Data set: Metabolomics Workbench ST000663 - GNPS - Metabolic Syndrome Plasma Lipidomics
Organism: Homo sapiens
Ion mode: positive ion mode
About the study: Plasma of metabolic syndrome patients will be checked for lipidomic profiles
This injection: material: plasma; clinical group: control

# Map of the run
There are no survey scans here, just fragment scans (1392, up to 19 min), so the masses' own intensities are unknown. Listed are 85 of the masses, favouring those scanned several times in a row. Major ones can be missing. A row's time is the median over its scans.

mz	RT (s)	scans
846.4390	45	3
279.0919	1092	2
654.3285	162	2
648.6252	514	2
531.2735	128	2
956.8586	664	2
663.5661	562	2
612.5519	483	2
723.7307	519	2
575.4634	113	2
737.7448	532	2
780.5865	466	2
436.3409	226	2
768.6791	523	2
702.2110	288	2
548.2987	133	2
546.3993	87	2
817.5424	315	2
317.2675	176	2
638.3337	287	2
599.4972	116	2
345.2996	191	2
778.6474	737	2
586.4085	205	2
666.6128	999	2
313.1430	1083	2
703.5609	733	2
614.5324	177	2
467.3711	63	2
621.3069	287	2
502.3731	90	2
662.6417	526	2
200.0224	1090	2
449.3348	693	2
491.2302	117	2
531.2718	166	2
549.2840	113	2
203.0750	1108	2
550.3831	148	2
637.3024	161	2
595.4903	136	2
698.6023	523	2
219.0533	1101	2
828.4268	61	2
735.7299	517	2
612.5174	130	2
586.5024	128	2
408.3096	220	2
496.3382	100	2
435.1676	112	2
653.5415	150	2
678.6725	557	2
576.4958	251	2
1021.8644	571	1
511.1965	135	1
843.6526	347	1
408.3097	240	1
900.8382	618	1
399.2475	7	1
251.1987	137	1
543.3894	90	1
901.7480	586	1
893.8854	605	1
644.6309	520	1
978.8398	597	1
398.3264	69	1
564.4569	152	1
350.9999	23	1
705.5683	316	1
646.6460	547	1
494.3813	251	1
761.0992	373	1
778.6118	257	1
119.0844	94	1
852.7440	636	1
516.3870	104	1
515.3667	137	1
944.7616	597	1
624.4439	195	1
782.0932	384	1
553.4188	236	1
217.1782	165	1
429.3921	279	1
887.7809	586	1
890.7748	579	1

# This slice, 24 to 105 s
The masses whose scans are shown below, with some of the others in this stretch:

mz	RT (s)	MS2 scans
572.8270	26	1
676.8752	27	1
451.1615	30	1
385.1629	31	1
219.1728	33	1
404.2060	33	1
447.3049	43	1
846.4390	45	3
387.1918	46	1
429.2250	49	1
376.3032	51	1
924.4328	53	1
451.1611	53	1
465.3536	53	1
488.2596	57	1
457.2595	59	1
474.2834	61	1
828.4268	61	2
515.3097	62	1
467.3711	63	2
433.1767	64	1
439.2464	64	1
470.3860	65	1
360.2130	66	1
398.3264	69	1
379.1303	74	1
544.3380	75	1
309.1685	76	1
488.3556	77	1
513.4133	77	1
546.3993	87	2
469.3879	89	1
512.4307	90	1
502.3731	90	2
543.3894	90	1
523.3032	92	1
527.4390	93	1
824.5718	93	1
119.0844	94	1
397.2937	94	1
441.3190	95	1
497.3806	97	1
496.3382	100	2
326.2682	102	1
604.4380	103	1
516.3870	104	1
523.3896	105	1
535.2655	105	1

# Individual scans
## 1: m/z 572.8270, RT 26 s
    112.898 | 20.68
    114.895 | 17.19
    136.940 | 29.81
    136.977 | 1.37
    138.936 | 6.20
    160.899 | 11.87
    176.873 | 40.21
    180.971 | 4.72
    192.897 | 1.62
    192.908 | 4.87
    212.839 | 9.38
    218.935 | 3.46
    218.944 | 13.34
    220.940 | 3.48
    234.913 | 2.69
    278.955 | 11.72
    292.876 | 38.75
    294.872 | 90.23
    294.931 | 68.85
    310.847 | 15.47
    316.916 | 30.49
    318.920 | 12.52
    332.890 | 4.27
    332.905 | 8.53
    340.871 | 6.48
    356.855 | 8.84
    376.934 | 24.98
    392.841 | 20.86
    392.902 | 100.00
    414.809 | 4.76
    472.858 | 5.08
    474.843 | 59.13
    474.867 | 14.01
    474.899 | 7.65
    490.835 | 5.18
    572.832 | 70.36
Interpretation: Likely inorganic or metal-containing ion. Estimated probability 0.80.

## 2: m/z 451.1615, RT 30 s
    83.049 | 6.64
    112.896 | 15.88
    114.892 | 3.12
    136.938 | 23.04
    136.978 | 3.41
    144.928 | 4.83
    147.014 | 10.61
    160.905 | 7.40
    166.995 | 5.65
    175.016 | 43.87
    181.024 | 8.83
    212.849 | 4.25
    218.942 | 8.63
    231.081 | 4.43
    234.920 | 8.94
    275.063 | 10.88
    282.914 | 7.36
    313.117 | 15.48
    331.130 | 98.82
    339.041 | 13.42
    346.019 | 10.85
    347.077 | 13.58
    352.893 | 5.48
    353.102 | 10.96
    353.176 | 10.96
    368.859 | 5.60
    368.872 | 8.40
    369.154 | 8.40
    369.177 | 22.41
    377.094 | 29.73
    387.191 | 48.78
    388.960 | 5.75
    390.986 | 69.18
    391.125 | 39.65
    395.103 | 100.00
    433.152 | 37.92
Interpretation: Losses from the precursor: H2O to 433.152, C4H8 to 395.103.

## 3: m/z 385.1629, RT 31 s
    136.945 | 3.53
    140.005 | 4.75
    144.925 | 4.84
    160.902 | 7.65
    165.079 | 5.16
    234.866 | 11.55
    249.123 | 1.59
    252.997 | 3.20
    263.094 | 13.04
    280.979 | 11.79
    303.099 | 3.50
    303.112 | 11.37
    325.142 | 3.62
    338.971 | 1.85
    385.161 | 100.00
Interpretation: Best ion formula, uncertain: C20H26NaO6+. This scan alone may not settle the call.

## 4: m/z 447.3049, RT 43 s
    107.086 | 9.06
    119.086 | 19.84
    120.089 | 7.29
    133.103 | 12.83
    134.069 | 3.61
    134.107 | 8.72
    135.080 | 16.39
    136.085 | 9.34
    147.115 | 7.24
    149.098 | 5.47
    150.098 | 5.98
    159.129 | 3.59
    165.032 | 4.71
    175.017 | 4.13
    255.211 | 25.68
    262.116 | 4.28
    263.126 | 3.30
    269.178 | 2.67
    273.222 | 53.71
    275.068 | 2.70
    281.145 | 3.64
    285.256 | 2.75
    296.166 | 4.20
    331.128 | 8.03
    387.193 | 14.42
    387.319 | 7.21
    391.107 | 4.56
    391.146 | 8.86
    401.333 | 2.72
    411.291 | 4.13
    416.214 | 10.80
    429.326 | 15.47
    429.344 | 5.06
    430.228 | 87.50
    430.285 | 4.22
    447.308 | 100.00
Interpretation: Best ion formula, uncertain: C27H43O5+. This scan alone may not settle the call.

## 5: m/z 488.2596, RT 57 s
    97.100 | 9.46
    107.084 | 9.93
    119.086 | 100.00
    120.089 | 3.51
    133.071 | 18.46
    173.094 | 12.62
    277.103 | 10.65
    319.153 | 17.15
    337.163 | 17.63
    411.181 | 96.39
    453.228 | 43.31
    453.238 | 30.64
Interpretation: Formula candidates: C25H39NNaO7+ 0.21. Fragments with one fitting formula: 119.086 C9H11+, 97.100 C7H13+.

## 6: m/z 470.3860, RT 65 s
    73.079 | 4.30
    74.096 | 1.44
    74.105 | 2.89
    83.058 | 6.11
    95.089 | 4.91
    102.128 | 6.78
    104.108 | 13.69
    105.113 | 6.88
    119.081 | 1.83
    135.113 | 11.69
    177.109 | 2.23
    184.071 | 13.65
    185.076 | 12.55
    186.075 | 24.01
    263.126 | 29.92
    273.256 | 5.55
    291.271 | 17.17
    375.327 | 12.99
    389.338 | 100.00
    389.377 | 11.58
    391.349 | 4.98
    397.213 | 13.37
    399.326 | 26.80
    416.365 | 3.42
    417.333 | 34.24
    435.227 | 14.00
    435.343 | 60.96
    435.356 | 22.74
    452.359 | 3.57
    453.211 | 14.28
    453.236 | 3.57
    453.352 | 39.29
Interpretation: Fragments with one fitting formula: 105.113 C3H13N4+, 102.128 C6H16N+.

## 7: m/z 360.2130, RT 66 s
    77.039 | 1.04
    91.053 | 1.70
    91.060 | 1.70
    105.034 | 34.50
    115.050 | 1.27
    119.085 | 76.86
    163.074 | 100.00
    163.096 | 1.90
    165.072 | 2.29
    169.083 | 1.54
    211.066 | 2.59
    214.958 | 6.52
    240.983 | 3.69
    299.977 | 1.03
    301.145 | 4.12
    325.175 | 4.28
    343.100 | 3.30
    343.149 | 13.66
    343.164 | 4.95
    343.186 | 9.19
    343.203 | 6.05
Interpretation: Formula candidates: C16H30N3O6+ 0.40. Fragments with one fitting formula: 119.085 C9H11+.

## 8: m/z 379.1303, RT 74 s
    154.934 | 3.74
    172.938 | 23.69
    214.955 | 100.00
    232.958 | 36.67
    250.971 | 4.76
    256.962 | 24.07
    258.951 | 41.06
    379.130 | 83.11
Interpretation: Best ion formula, uncertain: C18H23N2O5S+. Some main peaks are unassigned, so the spectrum may be mixed.

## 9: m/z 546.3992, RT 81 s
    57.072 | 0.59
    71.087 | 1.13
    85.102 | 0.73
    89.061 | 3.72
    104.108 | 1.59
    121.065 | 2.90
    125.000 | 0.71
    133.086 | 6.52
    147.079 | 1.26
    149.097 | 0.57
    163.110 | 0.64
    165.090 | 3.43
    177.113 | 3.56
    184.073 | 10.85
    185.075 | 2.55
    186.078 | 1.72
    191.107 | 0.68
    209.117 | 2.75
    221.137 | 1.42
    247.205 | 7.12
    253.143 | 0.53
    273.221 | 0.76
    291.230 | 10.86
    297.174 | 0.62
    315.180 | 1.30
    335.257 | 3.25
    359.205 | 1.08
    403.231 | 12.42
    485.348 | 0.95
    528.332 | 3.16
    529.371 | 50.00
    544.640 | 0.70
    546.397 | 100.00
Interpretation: C29H56NO8+; most likely C29H52O8 as [M+NH4]+. No structure assigned. Estimated probability 0.99. Class: Benzene and substituted derivatives.
Chance of each structure for C29H52O8 [M+NH4]+: CCCCCCC(C)(C)c1ccc(OCCOCCOCCOCCOCCOCCOCCO)cc1: 0.31 | CCCCCCCCCc1ccc(OCCOCCOCCOCCOCCOCCOCCO)cc1: 0.15 | CCC(C)CCC(CC)c1ccc(OCCOCCOCCOCCOCCOCCOCCO)cc1: 0.05 | CC(C)CCCCCCc1ccc(OCCOCCOCCOCCOCCOCCOCCO)cc1: 0.04 | none of these: 0.45
Annotated peaks: 546.397 C29H56NO8+ (precursor) | 529.371 C29H53O8+ (loss of NH3) | 403.231 C20H35O8+ (loss of C9H21N) | 291.230 C19H31O2+ | 247.205 C17H27O+ | 209.117 C12H17O3+ | 121.065 C8H9O+

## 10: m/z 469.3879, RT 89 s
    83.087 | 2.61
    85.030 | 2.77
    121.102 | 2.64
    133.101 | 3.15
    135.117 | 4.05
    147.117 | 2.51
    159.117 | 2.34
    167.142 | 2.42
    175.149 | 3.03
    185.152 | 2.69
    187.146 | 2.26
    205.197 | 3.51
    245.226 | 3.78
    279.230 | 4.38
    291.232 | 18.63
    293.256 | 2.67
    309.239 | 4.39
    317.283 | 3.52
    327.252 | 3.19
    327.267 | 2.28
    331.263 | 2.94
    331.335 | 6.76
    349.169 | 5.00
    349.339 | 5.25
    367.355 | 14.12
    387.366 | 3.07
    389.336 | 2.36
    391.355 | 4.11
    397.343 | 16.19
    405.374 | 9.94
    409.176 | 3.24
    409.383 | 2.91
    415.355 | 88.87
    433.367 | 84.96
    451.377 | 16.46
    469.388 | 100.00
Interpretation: C28H53O5+; most likely C28H52O5 as [M+H]+. No structure assigned. Estimated probability 0.86.
Annotated peaks: 469.388 C28H53O5+ (precursor) | 451.377 C28H51O4+ (loss of H2O) | 433.367 C28H49O3+ (loss of 2 H2O) | 415.355 C28H47O2+ (loss of 3 H2O) | 405.374 C27H49O2+ (loss of CH2O2 + H2O) | 391.355 C26H47O2+ (loss of C2H6O3) | 367.355 C24H47O2+ (loss of C4H6O3) | 331.335 C24H43+ (loss of C4H10O5) | 279.230 C18H31O2+ (loss of C10H22O3) | 245.226 C18H29+ | 135.117 C10H15+

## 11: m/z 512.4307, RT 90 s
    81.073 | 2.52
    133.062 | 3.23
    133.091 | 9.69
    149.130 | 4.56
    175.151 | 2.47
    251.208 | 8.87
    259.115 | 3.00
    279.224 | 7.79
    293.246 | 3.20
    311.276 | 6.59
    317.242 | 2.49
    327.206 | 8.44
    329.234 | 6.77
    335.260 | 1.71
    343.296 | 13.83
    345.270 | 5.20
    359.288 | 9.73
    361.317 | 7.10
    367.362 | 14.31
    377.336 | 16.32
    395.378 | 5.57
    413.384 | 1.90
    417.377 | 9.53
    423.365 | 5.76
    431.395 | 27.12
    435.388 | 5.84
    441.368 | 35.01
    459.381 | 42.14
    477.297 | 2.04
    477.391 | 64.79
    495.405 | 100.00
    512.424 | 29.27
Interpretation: Formula candidates: C30H58NO5+ 0.30. Losses from the precursor: NH3 to 495.405.

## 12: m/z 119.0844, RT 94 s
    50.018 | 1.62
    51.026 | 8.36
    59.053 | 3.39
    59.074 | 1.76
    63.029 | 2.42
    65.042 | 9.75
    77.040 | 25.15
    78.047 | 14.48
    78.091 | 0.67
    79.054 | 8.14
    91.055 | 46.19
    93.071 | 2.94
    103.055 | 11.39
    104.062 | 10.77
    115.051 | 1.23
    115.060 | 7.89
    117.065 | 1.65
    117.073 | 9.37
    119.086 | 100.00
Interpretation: Composition C9H11+; not identified further. Estimated probability 1.00. Class: Benzene and substituted derivatives. Possibly formed in the source.
Annotated peaks: 119.086 C9H11+ (precursor) | 104.062 C8H8+• | 103.055 C8H7+ (loss of CH4) | 91.055 C7H7+ (loss of C2H4) | 79.054 C6H7+ (loss of C3H4) | 78.047 C6H6+•

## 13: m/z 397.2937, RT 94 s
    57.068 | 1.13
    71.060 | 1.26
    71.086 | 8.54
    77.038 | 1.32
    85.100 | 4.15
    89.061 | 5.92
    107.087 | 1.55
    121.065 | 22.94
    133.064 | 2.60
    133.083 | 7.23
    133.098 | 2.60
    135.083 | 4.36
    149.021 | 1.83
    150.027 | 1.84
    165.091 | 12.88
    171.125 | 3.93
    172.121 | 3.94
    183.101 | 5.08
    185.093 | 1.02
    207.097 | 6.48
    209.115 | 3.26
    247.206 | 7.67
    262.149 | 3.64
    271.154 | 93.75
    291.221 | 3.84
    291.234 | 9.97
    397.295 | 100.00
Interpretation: C23H41O5+; most likely C23H40O5 as [M+H]+. No structure assigned. Estimated probability 0.96.
Annotated peaks: 397.295 C23H41O5+ (precursor) | 271.154 C14H23O5+ (loss of C9H18) | 247.206 C17H27O+ (loss of C6H14O4) | 183.101 C10H15O3+ | 165.091 C10H13O2+ | 121.065 C8H9O+ | 71.086 C5H11+

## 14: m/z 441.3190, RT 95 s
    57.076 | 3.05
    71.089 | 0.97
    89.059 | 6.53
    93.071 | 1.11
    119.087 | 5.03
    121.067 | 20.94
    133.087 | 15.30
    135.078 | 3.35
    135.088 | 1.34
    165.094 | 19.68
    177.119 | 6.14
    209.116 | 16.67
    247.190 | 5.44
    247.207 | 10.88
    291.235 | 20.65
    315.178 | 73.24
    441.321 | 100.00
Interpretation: C25H45O6+; most likely C25H44O6 as [M+H]+. No structure assigned. Estimated probability 0.91. Class: Benzene and substituted derivatives.
Chance of each structure for C25H44O6 [M+H]+: CCCCCCC(C)(C)c1ccc(OCCOCCOCCOCCOCCO)cc1: 0.23 | CCCCCCCCCc1ccc(OCCOCCOCCOCCOCCO)cc1: 0.22 | none of these: 0.55
Annotated peaks: 441.321 C25H45O6+ (precursor) | 315.178 C16H27O6+ (loss of C9H18) | 247.207 C17H27O+ (loss of C8H18O5) | 247.190 C13H27O4+ (loss of C12H18O2) | 209.116 C12H17O3+ | 119.087 C9H11+

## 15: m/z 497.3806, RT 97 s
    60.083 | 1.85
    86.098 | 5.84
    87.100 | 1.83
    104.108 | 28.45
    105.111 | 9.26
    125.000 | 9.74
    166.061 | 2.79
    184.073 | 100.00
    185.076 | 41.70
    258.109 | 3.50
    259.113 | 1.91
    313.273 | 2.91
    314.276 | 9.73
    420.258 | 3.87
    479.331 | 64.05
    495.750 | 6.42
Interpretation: Fragments with one fitting formula: 104.108 C5H14NO+, 86.098 C5H12N+. Commonly read as 104.108 (choline), though other structures fit.

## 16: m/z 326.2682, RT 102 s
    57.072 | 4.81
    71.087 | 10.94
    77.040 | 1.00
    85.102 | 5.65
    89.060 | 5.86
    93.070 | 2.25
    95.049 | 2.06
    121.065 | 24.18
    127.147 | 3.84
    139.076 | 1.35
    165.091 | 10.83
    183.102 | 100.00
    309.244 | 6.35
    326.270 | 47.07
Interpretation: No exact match. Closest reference: MG 18:3 ([M+NH4]+ 370.2952), shifted by -44.0262 (-C2H4O). So [M+NH4]+ of C19H32O3. The scaffold is a hypothesis.
Annotated peaks: 326.270 C19H36NO3+ (precursor) | 183.102 C10H15O3+ (loss of C9H21N) | 165.091 C10H13O2+ | 139.076 C8H11O2+ (loss of C11H25NO) | 121.065 C8H9O+ | 95.049 C6H7O+ | 93.070 C7H9+ | 85.102 C6H13+ | 77.040 C6H5+

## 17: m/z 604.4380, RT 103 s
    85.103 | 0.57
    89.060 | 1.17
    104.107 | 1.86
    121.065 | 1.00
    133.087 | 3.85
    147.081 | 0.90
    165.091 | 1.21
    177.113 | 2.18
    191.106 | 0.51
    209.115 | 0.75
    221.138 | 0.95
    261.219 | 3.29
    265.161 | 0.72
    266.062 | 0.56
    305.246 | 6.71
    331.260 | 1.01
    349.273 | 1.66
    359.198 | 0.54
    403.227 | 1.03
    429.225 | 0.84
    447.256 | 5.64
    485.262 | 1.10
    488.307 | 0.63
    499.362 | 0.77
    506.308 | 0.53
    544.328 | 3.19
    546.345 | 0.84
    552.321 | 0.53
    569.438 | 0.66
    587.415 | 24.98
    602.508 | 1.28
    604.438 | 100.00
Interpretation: C32H62NO9+; most likely C32H58O9 as [M+NH4]+. No structure assigned. Estimated probability 0.95.
Chance of each structure for C32H58O9 [M+NH4]+: CCCCCCCCCCc1ccc(OCCOCCOCCOCCOCCOCCOCCOCCO)cc1 (in silico): 0.13 | none of these: 0.87
Annotated peaks: 604.438 C32H62NO9+ (precursor) | 587.415 C32H59O9+ (loss of NH3) | 447.256 C22H39O9+ (loss of C10H23N) | 305.246 C20H33O2+ | 165.091 C10H13O2+

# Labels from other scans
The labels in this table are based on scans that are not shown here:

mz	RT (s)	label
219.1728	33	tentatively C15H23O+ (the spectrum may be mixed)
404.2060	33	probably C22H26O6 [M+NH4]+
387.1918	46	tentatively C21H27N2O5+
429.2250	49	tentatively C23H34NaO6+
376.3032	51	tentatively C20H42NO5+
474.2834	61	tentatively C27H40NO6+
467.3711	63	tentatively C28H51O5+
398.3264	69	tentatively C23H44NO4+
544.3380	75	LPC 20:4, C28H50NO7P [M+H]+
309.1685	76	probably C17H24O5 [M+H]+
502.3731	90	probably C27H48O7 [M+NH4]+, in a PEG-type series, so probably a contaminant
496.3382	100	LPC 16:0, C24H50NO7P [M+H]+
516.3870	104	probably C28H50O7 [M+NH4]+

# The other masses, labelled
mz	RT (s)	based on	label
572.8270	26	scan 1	probably an inorganic or metal-containing ion
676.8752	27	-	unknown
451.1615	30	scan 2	unknown
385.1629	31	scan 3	tentatively C20H26NaO6+
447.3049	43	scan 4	tentatively C27H43O5+
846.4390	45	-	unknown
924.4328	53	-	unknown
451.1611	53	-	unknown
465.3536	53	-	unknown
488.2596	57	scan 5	unknown
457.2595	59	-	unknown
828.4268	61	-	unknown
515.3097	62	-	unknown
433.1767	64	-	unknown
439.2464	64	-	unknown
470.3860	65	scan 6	unknown
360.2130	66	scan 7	unknown
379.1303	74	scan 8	tentatively C18H23N2O5S+ (the spectrum may be mixed)
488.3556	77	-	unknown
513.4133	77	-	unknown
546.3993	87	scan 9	probably C29H52O8 [M+NH4]+, in a PEG-type series, so probably a contaminant
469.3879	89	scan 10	probably C28H52O5 [M+H]+
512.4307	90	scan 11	unknown
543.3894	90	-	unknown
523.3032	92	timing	probably [M+K]+ of the molecule that gives 502.3731 (C27H48O7), in a PEG-type series, so probably a contaminant
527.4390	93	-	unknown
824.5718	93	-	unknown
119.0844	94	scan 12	C9H11+
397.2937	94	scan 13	probably C23H40O5 [M+H]+
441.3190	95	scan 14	probably C25H44O6 [M+H]+
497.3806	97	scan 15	unknown
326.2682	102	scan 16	probably C19H32O3 [M+NH4]+, in a PEG-type series, so probably a contaminant
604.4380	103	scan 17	probably C32H58O9 [M+NH4]+
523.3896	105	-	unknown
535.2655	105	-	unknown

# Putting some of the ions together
- At 90 s, 2 masses probably come from one molecule, C27H48O7, in a PEG-type series, so probably a contaminant: 502.3731 [M+NH4]+ and 523.3032 [M+K]+.